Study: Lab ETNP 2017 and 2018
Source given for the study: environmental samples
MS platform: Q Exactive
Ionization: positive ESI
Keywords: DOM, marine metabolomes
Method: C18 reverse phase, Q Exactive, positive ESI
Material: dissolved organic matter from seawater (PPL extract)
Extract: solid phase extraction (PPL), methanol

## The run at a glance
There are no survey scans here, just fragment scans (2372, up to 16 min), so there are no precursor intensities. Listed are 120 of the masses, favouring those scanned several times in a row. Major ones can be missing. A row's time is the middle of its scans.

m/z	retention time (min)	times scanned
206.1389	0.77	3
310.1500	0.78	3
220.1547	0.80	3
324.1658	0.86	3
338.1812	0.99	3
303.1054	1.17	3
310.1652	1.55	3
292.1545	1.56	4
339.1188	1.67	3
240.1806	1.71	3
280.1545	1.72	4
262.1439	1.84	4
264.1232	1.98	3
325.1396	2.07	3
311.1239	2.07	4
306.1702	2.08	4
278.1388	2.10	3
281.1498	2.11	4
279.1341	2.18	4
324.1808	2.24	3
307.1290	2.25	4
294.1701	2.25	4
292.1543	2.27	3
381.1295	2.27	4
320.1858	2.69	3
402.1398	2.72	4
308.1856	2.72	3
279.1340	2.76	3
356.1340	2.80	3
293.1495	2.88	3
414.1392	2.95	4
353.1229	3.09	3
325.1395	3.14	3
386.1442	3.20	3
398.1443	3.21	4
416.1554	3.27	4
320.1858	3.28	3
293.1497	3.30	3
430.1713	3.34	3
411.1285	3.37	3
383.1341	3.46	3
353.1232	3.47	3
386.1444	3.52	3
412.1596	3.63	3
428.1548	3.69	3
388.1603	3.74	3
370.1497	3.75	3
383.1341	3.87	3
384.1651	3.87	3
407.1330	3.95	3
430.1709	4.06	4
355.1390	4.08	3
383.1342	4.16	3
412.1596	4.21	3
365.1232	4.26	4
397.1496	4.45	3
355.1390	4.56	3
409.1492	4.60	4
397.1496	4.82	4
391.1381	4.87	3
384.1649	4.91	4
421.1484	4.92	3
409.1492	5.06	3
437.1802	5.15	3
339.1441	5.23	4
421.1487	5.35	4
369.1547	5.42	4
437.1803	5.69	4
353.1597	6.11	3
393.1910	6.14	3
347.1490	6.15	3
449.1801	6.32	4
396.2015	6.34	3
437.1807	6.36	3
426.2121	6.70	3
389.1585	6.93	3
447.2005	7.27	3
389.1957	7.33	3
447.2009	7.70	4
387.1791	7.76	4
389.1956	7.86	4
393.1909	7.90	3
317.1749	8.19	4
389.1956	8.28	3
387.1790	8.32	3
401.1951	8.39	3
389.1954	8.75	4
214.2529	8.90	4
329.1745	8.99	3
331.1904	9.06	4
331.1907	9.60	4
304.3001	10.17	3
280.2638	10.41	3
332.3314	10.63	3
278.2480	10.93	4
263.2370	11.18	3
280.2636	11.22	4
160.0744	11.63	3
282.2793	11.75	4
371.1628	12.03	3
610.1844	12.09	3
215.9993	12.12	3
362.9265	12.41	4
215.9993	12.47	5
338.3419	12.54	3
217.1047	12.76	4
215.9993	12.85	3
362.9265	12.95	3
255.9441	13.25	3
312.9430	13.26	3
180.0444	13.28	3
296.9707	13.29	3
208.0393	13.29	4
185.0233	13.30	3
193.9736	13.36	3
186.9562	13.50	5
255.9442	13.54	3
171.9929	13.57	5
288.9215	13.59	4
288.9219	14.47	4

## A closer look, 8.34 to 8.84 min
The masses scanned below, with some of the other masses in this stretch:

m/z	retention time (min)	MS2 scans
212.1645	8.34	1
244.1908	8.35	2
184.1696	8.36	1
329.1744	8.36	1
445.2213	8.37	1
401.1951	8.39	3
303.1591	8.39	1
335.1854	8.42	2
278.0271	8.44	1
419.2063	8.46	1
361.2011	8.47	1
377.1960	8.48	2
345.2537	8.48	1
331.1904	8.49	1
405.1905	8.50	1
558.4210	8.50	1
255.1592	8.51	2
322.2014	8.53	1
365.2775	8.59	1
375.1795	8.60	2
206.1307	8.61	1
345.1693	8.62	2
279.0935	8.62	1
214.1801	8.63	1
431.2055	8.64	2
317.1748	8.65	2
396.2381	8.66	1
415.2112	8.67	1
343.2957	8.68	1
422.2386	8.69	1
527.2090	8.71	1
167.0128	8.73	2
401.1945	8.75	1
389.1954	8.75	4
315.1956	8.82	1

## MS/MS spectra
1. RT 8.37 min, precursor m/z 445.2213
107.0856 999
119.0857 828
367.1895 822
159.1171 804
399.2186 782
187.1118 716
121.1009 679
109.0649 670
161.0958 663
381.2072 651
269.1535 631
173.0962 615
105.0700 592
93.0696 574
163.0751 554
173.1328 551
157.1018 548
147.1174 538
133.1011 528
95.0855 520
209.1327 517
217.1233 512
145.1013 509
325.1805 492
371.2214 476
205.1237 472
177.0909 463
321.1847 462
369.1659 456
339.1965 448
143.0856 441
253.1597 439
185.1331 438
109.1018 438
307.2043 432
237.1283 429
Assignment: Tentative composition C25H33O7+. Confidence 0.56.
Fragment ions:
  93.0696 C7H9+
  95.0855 C7H11+
  105.0700 C8H9+
  107.0856 C8H11+
  109.0649 C7H9O+
  109.1018 C8H13+
  119.0857 C9H11+
  121.1009 C9H13+
  133.1011 C10H13+
  143.0856 C11H11+
  145.1013 C11H13+
  147.1174 C11H15+
  157.1018 C12H13+
  159.1171 C12H15+
  161.0958 C11H13O+
  163.0751 C10H11O2+
  173.0962 C12H13O+
  173.1328 C13H17+
  177.0909 C11H13O2+
  185.1331 C14H17+
  187.1118 C13H15O+
  209.1327 C16H17+
  217.1233 C14H17O2+
  237.1283 C17H17O+
  253.1597 C18H21O+
  269.1535 C18H21O2+
  321.1847 C22H25O2+
  325.1805 C21H25O3+
  339.1965 C22H27O3+
  367.1895 C23H27O4+ loss of C2H6O3
  371.2214 C23H31O4+ loss of C2H2O3
  381.2072 C24H29O4+ loss of CH2O2 + H2O

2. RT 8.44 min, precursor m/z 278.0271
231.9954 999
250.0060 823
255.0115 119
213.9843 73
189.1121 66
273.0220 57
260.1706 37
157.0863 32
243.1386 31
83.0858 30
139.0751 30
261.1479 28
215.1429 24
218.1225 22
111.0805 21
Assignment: Reads as metal adduct ion. Confidence 0.59.

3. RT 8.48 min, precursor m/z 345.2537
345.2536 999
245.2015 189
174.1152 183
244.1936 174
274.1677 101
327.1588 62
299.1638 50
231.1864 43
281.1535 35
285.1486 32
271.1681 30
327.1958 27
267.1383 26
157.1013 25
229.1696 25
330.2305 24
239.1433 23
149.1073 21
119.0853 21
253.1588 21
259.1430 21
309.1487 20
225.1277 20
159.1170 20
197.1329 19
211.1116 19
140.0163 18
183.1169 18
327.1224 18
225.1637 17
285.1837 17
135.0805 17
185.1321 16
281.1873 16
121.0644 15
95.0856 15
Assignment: Composition C21H33N2O2+; not identified further. This scan alone may not settle the call. Confidence 0.95.
Fragment ions:
  95.0856 C7H11+
  119.0853 C9H11+
  121.0644 C8H9O+
  135.0805 C9H11O+
  149.1073 C9H13N2+
  157.1013 C12H13+
  159.1170 C12H15+
  174.1152 C11H14N2+•
  183.1169 C14H15+
  185.1321 C14H17+
  197.1329 C15H17+
  225.1637 C17H21+
  229.1696 C15H21N2+
  231.1864 C15H23N2+
  244.1936 C16H24N2+•
  245.2015 C16H25N2+
  253.1588 C18H21O+
  274.1677 C16H22N2O2+•
  330.2305 C20H30N2O2+•
  345.2536 C21H33N2O2+ precursor

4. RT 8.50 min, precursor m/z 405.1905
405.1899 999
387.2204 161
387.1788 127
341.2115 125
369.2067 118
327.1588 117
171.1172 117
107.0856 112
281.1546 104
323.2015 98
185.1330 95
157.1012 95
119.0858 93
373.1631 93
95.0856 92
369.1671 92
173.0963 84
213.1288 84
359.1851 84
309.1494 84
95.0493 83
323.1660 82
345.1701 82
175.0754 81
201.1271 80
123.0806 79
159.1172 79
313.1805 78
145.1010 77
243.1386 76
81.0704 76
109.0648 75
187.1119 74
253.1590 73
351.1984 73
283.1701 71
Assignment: Ion C22H29O7+, likely [M+H]+ of C22H28O7; structure open. Confidence 0.71.
Fragment ions:
  81.0704 C6H9+
  95.0493 C6H7O+
  95.0856 C7H11+
  107.0856 C8H11+
  109.0648 C7H9O+
  119.0858 C9H11+
  123.0806 C8H11O+
  145.1010 C11H13+
  157.1012 C12H13+
  159.1172 C12H15+
  171.1172 C13H15+
  173.0963 C12H13O+
  175.0754 C11H11O2+
  185.1330 C14H17+
  187.1119 C13H15O+
  201.1271 C14H17O+
  243.1386 C16H19O2+
  253.1590 C18H21O+
  281.1546 C19H21O2+
  283.1701 C19H23O2+
  309.1494 C20H21O3+
  313.1805 C20H25O3+ loss of C2H4O4
  327.1588 C20H23O4+ loss of C2H6O3
  345.1701 C20H25O5+ loss of C2H4O2
  359.1851 C21H27O5+ loss of CH2O2
  405.1899 C22H29O7+ precursor

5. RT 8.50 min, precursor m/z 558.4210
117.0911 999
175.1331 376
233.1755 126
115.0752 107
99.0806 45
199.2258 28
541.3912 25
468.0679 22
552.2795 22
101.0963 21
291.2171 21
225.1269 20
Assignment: [M+NH4]+ of C27H56O10; best candidate, uncertain: PPG (9), CC(O)COC(C)COC(C)COC(C)COC(C)COC(C)COC(C)COC(C)COC(C)CO. Confidence 0.67. Class: Organooxygen compounds.
Fragment ions:
  99.0806 C6H11O+
  115.0752 C6H11O2+
  117.0911 C6H13O2+
  175.1331 C9H19O3+
  233.1755 C12H25O4+
Candidates for C27H56O10 [M+NH4]+, with the chance of each:
  PPG (9), CC(O)COC(C)COC(C)COC(C)COC(C)COC(C)COC(C)COC(C)COC(C)CO (67%)
  not listed (33%)

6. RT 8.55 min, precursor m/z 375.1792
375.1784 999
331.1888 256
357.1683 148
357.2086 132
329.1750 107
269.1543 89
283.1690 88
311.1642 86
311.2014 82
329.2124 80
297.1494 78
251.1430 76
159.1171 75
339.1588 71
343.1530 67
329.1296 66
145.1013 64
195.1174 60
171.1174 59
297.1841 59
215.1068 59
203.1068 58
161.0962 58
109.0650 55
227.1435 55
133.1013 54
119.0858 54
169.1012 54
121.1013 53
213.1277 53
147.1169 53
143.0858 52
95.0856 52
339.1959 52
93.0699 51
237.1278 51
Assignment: Tentative composition C21H27O6+. Confidence 0.75.
Fragment ions:
  93.0699 C7H9+
  95.0856 C7H11+
  109.0650 C7H9O+
  119.0858 C9H11+
  121.1013 C9H13+
  133.1013 C10H13+
  143.0858 C11H11+
  145.1013 C11H13+
  147.1169 C11H15+
  159.1171 C12H15+
  161.0962 C11H13O+
  169.1012 C13H13+
  171.1174 C13H15+
  195.1174 C15H15+
  203.1068 C13H15O2+
  213.1277 C15H17O+
  215.1068 C14H15O2+
  227.1435 C16H19O+
  237.1278 C17H17O+
  251.1430 C18H19O+
  269.1543 C18H21O2+
  283.1690 C19H23O2+ loss of C2H4O4
  297.1494 C19H21O3+ loss of C2H6O3
  311.1642 C20H23O3+ loss of CH2O2 + H2O
  329.1750 C20H25O4+ loss of CH2O2
  339.1588 C21H23O4+ loss of 2 H2O
  375.1784 C21H27O6+ precursor

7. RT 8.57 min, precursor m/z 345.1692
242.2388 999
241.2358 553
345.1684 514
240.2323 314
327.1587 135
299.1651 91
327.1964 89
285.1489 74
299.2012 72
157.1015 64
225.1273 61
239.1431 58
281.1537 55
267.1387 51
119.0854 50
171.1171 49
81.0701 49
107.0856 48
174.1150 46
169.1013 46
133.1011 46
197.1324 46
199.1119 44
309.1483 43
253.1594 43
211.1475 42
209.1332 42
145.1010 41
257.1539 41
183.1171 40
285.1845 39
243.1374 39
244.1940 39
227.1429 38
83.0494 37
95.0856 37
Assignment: Composition C20H25O5+; not identified further. Some main peaks are unassigned, so the spectrum may be mixed.

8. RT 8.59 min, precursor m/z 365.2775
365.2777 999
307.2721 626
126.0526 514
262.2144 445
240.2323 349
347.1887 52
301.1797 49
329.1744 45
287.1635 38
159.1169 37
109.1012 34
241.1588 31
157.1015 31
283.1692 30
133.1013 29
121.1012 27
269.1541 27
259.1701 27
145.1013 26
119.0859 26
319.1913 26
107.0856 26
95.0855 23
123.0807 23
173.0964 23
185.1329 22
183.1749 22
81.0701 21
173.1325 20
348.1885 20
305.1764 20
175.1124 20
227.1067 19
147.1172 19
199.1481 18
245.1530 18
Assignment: [M+Na]+ of C19H38N2O3; probably Lauramidopropyl betaine, CCCCCCCCCCCC(=O)NCCC[N+](C)(C)CC(=O)[O-] or a near isomer. Confidence 0.90. Class: Carboxylic acids and derivatives.
Fragment ions:
  107.0856 C8H11+
  109.1012 C8H13+
  119.0859 C9H11+
  121.1012 C9H13+
  126.0526 C4H9NNaO2+
  133.1013 C10H13+
  145.1013 C11H13+
  157.1015 C12H13+
  159.1169 C12H15+
  240.2323 C15H30NO+
  262.2144 C15H29NNaO+
  307.2721 C17H36N2NaO+ loss of C2H2O2
  365.2777 C19H38N2NaO3+ precursor

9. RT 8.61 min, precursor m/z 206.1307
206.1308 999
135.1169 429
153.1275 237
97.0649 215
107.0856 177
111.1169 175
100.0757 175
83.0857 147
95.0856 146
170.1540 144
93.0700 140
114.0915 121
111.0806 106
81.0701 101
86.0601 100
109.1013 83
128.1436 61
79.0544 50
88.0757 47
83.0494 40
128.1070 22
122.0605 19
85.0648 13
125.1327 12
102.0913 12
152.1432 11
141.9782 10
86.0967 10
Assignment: Tentative composition C10H21ClNO+. Confidence 0.80.
Fragment ions:
  79.0544 C6H7+
  81.0701 C6H9+
  83.0494 C5H7O+
  83.0857 C6H11+
  86.0601 C4H8NO+
  88.0757 C4H10NO+
  93.0700 C7H9+
  95.0856 C7H11+
  97.0649 C6H9O+
  100.0757 C5H10NO+
  107.0856 C8H11+
  109.1013 C8H13+
  111.0806 C7H11O+
  111.1169 C8H15+ loss of C2H6ClNO
  114.0915 C6H12NO+ loss of C4H9Cl
  128.1070 C7H14NO+ loss of C3H7Cl
  128.1436 C8H18N+ loss of C2H3ClO
  170.1540 C10H20NO+ loss of HCl
  206.1308 C10H21ClNO+ precursor

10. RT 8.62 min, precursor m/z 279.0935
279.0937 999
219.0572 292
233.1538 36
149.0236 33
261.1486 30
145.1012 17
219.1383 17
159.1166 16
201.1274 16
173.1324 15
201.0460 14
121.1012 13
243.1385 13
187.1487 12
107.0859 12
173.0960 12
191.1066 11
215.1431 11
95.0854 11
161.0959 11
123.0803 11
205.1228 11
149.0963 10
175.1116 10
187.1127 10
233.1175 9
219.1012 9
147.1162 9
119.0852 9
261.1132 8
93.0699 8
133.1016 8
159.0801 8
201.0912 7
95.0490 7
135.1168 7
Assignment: Composition C18H16OP+; not identified further.

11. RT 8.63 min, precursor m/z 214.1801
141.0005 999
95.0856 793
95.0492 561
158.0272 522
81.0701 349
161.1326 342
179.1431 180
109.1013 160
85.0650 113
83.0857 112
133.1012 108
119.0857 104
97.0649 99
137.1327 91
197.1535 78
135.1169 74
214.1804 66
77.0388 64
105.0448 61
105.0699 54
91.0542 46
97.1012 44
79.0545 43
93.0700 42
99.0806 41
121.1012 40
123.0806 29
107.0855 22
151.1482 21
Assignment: Composition C12H24NO2+; not identified further. Confidence 0.91.
Fragment ions:
  77.0388 C6H5+
  79.0545 C6H7+
  81.0701 C6H9+
  83.0857 C6H11+
  85.0650 C5H9O+
  91.0542 C7H7+
  93.0700 C7H9+
  95.0492 C6H7O+
  95.0856 C7H11+
  97.0649 C6H9O+
  97.1012 C7H13+
  99.0806 C6H11O+
  105.0699 C8H9+
  109.1013 C8H13+
  119.0857 C9H11+
  133.1012 C10H13+
  135.1169 C10H15+
  137.1327 C10H17+ loss of C2H7NO2
  161.1326 C12H17+ loss of 2 H2O + NH3
  179.1431 C12H19O+ loss of H2O + NH3
  197.1535 C12H21O2+ loss of NH3
  214.1804 C12H24NO2+ precursor

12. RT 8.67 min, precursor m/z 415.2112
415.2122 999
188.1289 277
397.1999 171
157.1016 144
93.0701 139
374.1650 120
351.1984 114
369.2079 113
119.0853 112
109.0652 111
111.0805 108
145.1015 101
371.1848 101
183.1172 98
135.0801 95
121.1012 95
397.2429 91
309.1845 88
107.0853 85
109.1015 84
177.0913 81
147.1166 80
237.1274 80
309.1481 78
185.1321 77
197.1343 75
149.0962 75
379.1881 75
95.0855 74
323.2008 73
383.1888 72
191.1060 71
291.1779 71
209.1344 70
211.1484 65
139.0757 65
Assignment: Tentative composition C24H31O6+. Confidence 0.82.
Fragment ions:
  93.0701 C7H9+
  95.0855 C7H11+
  107.0853 C8H11+
  109.0652 C7H9O+
  109.1015 C8H13+
  111.0805 C7H11O+
  119.0853 C9H11+
  121.1012 C9H13+
  135.0801 C9H11O+
  139.0757 C8H11O2+
  145.1015 C11H13+
  147.1166 C11H15+
  149.0962 C10H13O+
  157.1016 C12H13+
  177.0913 C11H13O2+
  183.1172 C14H15+
  185.1321 C14H17+
  191.1060 C12H15O2+
  211.1484 C16H19+
  237.1274 C17H17O+
  309.1481 C20H21O3+
  309.1845 C21H25O2+
  323.2008 C22H27O2+ loss of C2H4O4
  371.1848 C22H27O5+ loss of C2H4O
  415.2122 C24H31O6+ precursor

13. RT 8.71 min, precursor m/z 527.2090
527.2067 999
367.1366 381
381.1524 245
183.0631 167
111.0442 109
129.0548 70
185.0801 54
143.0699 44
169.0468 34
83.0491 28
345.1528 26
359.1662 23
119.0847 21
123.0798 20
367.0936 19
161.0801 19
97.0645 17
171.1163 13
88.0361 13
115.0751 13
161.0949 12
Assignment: Losses from the precursor: C6H10O4 to 381.1524. Small ions: 129.0548 C6H9O3+, 111.0442 C6H7O2+, 83.0491 C5H7O+.

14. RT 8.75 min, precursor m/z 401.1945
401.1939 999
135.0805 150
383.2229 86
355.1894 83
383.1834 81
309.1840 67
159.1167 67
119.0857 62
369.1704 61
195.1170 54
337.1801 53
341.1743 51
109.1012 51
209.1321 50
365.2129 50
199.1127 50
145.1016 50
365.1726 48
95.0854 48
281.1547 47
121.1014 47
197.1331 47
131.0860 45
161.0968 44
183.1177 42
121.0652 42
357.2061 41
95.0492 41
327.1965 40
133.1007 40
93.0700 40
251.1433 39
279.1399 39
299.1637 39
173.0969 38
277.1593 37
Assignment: Tentative composition C23H29O6+. This scan alone may not settle the call. Confidence 0.86.
Fragment ions:
  93.0700 C7H9+
  95.0492 C6H7O+
  95.0854 C7H11+
  109.1012 C8H13+
  119.0857 C9H11+
  121.0652 C8H9O+
  121.1014 C9H13+
  131.0860 C10H11+
  133.1007 C10H13+
  135.0805 C9H11O+
  145.1016 C11H13+
  159.1167 C12H15+
  161.0968 C11H13O+
  173.0969 C12H13O+
  183.1177 C14H15+
  195.1170 C15H15+
  197.1331 C15H17+
  199.1127 C14H15O+
  209.1321 C16H17+
  251.1433 C18H19O+
  277.1593 C20H21O+
  281.1547 C19H21O2+
  299.1637 C19H23O3+
  327.1965 C21H27O3+ loss of C2H2O3
  337.1801 C22H25O3+ loss of CH2O2 + H2O
  341.1743 C21H25O4+ loss of C2H4O2
  357.2061 C22H29O4+ loss of CO2
  369.1704 C22H25O5+ loss of CH4O
  401.1939 C23H29O6+ precursor
Candidates for C23H28O6 [M+H]+, with the chance of each:
  CC12CCC(=O)C=C1CC(C(=O)O)C1C3CCC4(CCC(=O)O4)C3(C)CC3OC312 (34%)
  CC12CC3OC34C(C3CC5(CC(=O)CCC54C)OC3=O)C1CCC21CCC(=O)O1 (10%)
  CC12CCC(=O)C=C1C(O)C1C(=O)OC23CCC2(C)C(CCC24CCC(=O)O4)C13 (6%)
  CC12CCC(=O)C=C1CC(C(=O)O)C1C2C(=O)CC2(C)C1CCC21CCC(=O)O1 (5%)
  not listed (45%)

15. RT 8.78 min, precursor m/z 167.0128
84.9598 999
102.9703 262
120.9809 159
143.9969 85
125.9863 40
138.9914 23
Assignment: Reads as inorganic or metal-containing ion. Confidence 0.80.

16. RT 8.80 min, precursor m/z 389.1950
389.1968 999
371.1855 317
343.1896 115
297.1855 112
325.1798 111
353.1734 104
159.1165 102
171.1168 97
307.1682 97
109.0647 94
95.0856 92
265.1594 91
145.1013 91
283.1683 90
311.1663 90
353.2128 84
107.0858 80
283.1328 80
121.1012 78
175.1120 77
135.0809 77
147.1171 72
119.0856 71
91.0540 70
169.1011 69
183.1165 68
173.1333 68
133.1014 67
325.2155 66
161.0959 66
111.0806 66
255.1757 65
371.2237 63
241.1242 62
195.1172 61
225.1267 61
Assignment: Tentative composition C22H29O6+. Confidence 0.57.
Fragment ions:
  91.0540 C7H7+
  95.0856 C7H11+
  107.0858 C8H11+
  109.0647 C7H9O+
  111.0806 C7H11O+
  119.0856 C9H11+
  121.1012 C9H13+
  133.1014 C10H13+
  135.0809 C9H11O+
  145.1013 C11H13+
  147.1171 C11H15+
  159.1165 C12H15+
  161.0959 C11H13O+
  169.1011 C13H13+
  171.1168 C13H15+
  173.1333 C13H17+
  175.1120 C12H15O+
  183.1165 C14H15+
  195.1172 C15H15+
  225.1267 C16H17O+
  265.1594 C19H21O+
  283.1328 C18H19O3+
  297.1855 C20H25O2+ loss of C2H4O4
  325.1798 C21H25O3+ loss of CH2O2 + H2O
  343.1896 C21H27O4+ loss of CH2O2
  371.1855 C22H27O5+ loss of H2O
  389.1968 C22H29O6+ precursor

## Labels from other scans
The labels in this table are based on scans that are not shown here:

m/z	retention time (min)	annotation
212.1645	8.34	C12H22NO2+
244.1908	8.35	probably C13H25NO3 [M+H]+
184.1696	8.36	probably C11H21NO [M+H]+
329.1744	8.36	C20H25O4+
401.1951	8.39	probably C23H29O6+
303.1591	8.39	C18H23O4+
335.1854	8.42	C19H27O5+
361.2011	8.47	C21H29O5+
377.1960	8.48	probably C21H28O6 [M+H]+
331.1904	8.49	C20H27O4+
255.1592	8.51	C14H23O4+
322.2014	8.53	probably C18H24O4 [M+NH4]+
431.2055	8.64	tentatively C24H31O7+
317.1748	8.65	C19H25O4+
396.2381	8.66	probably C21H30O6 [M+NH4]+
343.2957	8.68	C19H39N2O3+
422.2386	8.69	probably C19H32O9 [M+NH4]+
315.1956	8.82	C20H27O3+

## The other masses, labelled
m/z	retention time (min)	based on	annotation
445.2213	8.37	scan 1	tentatively C25H33O7+
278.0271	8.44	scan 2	probably a metal adduct ion
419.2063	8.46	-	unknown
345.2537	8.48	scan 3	probably C21H33N2O2+
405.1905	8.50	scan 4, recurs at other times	probably C22H28O7 [M+H]+ (perhaps background, or a peak's tail)
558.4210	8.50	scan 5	tentatively PPG (9), C27H56O10 [M+NH4]+, usually a lab contaminant
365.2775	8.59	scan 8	likely Lauramidopropyl betaine or an isomer, C19H38N2O3 [M+Na]+, usually a lab contaminant
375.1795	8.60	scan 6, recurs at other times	tentatively C21H27O6+ (perhaps background, or a peak's tail)
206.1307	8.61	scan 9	tentatively C10H21ClNO+
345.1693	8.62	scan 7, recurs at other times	probably C20H25O5+ (the spectrum may be mixed) (perhaps background, or a peak's tail)
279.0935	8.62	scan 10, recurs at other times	probably C18H16OP+ (perhaps background, or a peak's tail)
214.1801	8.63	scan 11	C12H24NO2+
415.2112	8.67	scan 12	tentatively C24H31O6+
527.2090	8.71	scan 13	unknown
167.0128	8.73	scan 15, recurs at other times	probably an inorganic or metal-containing ion (perhaps background, or a peak's tail)
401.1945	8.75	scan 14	tentatively C23H29O6+
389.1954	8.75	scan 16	tentatively C22H29O6+